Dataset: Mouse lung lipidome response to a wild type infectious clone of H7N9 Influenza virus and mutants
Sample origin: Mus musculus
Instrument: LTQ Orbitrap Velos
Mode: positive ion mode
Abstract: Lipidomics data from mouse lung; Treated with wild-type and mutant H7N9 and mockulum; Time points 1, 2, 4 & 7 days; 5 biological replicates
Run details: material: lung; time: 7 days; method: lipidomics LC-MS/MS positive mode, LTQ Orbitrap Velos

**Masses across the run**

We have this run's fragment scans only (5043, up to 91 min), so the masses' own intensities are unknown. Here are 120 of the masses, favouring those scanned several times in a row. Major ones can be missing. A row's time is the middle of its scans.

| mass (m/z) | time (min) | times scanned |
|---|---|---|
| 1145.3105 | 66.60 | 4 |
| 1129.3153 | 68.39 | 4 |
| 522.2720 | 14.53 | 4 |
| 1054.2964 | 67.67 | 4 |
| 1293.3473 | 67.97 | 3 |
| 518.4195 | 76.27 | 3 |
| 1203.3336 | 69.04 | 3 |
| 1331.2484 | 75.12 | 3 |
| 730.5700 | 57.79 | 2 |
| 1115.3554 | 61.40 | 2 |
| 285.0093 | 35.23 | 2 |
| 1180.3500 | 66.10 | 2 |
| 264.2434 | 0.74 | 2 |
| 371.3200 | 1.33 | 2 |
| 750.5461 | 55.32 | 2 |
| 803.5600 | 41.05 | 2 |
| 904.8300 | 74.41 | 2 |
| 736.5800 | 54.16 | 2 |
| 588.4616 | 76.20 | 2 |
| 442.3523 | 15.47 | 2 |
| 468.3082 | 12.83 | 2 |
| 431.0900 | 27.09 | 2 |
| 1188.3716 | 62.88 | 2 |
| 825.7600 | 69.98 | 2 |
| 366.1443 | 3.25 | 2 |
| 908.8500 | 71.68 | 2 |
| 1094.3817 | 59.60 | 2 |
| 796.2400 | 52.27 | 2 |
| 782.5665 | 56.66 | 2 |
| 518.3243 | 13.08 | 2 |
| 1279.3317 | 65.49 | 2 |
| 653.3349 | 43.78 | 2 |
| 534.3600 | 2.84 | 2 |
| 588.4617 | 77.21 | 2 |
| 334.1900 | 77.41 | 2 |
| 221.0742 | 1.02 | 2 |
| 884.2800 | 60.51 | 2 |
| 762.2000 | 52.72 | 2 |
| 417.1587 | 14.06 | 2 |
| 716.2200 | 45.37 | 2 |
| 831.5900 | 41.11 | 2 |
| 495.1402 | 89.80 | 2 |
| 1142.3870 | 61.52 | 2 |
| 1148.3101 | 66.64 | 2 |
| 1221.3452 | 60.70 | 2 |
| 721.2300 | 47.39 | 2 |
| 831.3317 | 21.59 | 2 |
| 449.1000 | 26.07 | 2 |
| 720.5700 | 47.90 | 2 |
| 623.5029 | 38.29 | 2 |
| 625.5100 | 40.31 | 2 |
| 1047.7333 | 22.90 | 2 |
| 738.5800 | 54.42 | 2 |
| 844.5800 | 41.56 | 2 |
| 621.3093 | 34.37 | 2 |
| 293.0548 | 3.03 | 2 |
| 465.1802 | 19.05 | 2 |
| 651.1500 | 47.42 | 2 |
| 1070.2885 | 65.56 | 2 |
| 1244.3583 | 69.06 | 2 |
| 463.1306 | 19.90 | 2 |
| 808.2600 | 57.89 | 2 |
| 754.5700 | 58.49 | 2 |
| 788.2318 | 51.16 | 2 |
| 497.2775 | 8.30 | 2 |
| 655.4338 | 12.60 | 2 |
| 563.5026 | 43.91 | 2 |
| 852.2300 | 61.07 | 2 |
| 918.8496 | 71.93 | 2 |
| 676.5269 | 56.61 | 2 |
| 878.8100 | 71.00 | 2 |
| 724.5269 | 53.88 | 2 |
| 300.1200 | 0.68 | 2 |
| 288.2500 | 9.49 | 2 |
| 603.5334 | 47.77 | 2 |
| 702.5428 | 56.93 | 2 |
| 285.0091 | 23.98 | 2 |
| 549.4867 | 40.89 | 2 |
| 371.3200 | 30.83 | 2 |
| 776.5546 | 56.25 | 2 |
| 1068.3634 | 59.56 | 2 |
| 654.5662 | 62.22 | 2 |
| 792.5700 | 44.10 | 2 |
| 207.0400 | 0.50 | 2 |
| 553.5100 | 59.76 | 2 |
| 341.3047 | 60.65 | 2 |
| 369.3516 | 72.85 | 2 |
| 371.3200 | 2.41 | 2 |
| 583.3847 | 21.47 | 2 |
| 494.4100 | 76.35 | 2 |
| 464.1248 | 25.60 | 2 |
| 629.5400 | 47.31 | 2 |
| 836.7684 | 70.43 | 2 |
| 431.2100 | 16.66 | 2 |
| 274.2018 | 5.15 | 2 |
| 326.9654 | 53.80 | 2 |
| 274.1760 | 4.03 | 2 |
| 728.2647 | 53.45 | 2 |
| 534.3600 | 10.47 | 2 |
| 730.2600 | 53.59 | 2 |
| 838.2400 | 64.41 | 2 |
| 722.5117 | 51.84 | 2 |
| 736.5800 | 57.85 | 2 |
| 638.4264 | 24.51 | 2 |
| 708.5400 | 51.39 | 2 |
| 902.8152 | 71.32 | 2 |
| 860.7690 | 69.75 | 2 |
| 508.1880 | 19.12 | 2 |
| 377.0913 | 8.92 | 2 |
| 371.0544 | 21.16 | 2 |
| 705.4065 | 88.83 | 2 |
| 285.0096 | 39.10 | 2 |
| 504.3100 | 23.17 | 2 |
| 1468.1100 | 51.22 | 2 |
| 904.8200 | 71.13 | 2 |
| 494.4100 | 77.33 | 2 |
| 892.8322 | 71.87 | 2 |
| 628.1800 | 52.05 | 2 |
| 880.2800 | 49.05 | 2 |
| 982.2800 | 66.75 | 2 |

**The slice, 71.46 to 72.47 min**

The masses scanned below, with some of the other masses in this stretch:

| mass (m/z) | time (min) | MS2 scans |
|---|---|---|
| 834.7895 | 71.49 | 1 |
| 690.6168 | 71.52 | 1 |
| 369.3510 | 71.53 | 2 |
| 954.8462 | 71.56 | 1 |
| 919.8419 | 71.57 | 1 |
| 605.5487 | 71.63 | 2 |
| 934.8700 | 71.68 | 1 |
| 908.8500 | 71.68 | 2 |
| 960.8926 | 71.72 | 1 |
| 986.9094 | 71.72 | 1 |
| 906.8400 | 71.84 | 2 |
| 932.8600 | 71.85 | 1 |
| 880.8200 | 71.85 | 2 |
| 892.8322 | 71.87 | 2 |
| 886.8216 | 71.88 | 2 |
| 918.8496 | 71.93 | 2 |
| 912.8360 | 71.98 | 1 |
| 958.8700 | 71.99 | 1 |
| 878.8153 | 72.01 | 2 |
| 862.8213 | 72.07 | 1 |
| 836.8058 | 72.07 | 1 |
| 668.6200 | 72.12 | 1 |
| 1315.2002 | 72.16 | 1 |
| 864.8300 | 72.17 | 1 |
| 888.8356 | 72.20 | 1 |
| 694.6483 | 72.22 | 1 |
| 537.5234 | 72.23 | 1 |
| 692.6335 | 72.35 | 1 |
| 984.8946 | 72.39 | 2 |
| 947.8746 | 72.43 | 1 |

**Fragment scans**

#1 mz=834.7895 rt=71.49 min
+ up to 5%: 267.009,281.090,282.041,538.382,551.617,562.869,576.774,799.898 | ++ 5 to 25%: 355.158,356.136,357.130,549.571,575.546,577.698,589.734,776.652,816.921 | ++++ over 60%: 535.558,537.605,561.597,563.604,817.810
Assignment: Tentative composition C53H104NO5+.

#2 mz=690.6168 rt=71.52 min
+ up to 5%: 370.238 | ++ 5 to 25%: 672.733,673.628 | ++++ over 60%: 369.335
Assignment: Tentative composition C47H80NO2+. This scan alone may not settle the call. Some main peaks are unassigned, so the spectrum may be mixed.

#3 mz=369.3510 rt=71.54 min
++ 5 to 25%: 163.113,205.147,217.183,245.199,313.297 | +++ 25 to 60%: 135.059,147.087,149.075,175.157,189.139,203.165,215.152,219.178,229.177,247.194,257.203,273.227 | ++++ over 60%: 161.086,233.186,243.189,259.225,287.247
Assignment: Composition C27H45+; not identified further. This scan alone may not settle the call. Some main peaks are unassigned, so the spectrum may be mixed.

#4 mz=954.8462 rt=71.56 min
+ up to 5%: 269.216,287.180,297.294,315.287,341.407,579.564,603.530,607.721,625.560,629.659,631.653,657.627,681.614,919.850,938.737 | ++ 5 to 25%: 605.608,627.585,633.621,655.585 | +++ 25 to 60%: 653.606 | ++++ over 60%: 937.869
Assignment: Tentative composition C61H112NO6+. This scan alone may not settle the call. Some main peaks are unassigned, so the spectrum may be mixed.

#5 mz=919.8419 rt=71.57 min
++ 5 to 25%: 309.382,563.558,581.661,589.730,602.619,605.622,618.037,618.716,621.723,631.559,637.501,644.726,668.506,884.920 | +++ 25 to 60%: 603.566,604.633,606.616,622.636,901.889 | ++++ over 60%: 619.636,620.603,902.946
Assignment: Tentative composition C57H111N2O6+. This ion alone may not settle the call.

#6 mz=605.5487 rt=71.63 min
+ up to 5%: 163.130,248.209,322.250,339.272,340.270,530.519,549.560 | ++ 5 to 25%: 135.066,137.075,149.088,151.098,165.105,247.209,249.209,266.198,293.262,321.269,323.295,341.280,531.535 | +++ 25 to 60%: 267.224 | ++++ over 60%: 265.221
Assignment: Composition C39H73O4+; not identified further. This scan alone may not settle the call.

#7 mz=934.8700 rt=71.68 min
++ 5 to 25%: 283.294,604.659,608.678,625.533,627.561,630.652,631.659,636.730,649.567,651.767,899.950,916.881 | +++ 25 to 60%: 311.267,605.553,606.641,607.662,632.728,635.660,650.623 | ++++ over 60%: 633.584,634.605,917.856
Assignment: Tentative composition C59H114NO6+. The selected precursor is its M+2 isotope peak.

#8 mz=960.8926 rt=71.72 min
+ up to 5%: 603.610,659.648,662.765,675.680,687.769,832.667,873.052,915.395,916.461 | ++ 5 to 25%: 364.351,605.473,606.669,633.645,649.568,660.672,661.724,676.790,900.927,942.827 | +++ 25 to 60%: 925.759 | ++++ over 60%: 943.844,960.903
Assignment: Tentative composition C61H118NO6+. Some main peaks are unassigned, so the spectrum may be mixed.

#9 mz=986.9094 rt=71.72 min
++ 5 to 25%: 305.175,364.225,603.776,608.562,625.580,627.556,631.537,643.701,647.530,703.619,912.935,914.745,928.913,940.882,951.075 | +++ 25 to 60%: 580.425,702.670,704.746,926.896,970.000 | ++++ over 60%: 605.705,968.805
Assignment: Tentative composition C63H120NO6+.

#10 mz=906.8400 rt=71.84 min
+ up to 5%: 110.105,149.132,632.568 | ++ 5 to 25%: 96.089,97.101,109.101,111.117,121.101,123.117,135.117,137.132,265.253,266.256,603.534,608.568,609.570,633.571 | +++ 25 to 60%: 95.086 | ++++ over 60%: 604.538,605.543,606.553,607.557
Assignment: Tentative composition C57H110NO6+. The selected precursor is its M+2 isotope peak.

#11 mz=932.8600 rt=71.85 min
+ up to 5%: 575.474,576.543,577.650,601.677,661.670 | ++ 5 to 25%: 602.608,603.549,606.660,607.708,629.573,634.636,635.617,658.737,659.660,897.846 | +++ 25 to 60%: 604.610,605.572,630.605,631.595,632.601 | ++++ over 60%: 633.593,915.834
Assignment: Tentative composition C59H114NO6+.

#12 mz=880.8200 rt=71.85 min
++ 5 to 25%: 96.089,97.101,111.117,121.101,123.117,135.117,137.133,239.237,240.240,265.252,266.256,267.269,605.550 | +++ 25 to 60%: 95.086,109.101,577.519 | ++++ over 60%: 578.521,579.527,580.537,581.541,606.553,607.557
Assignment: Tentative composition C55H108NO6+. The selected precursor is its M+2 isotope peak.

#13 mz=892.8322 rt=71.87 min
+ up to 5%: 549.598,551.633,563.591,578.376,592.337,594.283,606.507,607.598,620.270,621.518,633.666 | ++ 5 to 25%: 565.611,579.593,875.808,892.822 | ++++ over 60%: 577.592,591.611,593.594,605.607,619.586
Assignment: Tentative composition C56H110NO6+. This scan alone may not settle the call.

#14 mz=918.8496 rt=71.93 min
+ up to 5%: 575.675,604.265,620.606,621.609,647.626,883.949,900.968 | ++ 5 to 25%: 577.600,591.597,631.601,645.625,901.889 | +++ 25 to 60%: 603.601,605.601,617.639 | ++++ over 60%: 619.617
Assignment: Tentative composition C58H112NO6+. This scan alone may not settle the call.

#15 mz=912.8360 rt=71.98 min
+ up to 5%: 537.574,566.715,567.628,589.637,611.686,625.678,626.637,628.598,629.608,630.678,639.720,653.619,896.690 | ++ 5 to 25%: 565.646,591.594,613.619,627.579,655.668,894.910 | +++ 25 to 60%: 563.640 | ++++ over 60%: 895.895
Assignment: Tentative composition C59H110NO5+. This scan alone may not settle the call. Some main peaks are unassigned, so the spectrum may be mixed.

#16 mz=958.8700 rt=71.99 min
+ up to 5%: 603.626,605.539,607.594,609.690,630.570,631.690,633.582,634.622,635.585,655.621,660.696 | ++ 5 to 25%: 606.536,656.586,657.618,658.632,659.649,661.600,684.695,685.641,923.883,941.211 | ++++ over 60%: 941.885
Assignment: Tentative composition C61H114NO6+. The selected precursor is its M+2 isotope peak.

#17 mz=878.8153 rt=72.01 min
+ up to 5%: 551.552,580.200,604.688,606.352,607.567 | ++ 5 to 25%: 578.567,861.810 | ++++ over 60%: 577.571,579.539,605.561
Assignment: Composition C55H108NO6+; not identified further.

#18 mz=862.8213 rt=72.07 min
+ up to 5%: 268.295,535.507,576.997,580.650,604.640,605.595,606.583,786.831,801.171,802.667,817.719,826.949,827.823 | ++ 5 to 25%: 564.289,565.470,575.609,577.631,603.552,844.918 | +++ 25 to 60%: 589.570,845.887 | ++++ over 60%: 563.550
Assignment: Tentative composition C55H108NO5+.

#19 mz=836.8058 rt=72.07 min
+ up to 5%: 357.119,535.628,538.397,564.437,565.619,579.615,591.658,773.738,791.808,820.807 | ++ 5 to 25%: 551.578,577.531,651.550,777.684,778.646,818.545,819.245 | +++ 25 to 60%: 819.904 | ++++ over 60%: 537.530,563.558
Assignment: Tentative composition C53H106NO5+.

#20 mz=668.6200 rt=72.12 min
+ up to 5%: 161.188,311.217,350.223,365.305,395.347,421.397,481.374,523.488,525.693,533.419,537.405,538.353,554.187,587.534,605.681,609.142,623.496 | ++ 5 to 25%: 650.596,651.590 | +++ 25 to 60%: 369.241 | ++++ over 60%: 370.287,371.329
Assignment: Tentative composition C41H82NO5+. This scan alone may not settle the call. Some main peaks are unassigned, so the spectrum may be mixed.

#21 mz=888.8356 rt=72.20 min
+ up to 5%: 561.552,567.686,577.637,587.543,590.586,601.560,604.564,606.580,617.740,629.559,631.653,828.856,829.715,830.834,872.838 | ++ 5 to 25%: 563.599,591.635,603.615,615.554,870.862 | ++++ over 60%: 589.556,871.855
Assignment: Tentative composition C57H110NO5+.

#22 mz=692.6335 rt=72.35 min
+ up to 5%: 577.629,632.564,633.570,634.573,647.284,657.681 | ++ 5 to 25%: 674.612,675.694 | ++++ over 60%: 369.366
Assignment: Tentative composition C47H82NO2+. This scan alone may not settle the call. Some main peaks are unassigned, so the spectrum may be mixed.

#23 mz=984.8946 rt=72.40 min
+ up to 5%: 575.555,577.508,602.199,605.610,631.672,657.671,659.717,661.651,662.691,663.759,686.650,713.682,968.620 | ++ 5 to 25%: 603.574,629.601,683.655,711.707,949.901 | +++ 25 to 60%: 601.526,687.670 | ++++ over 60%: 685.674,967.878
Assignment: Composition C63H118NO6+; not identified further. Estimated probability 0.94. Class: Glycerolipids.
Annotated peaks:
603.574 = C40H75O3+
683.655 = C43H87O5+

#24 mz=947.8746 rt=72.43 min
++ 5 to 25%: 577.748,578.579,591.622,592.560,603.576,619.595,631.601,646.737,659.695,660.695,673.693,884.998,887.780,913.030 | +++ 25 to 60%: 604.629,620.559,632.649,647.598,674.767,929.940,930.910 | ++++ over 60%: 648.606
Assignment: Tentative composition C59H115N2O6+. This ion alone may not settle the call. Estimated probability 0.74.
Annotated peaks:
620.559 = C39H74NO4+
647.598 = C42H79O4+

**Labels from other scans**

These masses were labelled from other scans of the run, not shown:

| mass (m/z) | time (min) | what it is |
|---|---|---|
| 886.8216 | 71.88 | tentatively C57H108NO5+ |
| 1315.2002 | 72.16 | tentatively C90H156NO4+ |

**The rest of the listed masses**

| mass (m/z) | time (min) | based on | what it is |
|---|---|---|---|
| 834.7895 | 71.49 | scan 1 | tentatively C53H104NO5+ |
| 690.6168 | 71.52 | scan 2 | tentatively C47H80NO2+ (the spectrum may be mixed) |
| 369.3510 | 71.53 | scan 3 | probably C27H45+ (the spectrum may be mixed) |
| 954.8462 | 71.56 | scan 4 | tentatively C61H112NO6+ (the spectrum may be mixed) |
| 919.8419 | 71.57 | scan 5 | tentatively C57H111N2O6+ |
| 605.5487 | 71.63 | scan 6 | probably C39H73O4+ |
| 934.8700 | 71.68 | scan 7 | perhaps an isotope peak of C59H114NO6+ |
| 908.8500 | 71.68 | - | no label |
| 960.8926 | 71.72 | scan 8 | tentatively C61H118NO6+ (the spectrum may be mixed) |
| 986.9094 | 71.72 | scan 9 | tentatively C63H120NO6+ |
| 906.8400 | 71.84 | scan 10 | perhaps an isotope peak of C57H110NO6+ |
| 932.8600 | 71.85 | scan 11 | tentatively C59H114NO6+ |
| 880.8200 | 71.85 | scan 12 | perhaps an isotope peak of C55H108NO6+ |
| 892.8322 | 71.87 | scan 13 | tentatively C56H110NO6+ |
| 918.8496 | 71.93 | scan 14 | tentatively C58H112NO6+ |
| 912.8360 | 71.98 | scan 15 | tentatively C59H110NO5+ (the spectrum may be mixed) |
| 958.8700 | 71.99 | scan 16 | perhaps an isotope peak of C61H114NO6+ |
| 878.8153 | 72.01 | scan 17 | probably C55H108NO6+ |
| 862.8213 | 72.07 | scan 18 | tentatively C55H108NO5+ |
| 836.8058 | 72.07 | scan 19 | tentatively C53H106NO5+ |
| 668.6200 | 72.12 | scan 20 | tentatively C41H82NO5+ (the spectrum may be mixed) |
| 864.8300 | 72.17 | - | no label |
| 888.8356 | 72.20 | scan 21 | tentatively C57H110NO5+ |
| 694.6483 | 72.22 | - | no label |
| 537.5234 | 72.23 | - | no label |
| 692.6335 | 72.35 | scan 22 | tentatively C47H82NO2+ (the spectrum may be mixed) |
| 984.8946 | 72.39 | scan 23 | C63H118NO6+ |
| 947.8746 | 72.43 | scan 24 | tentatively C59H115N2O6+ |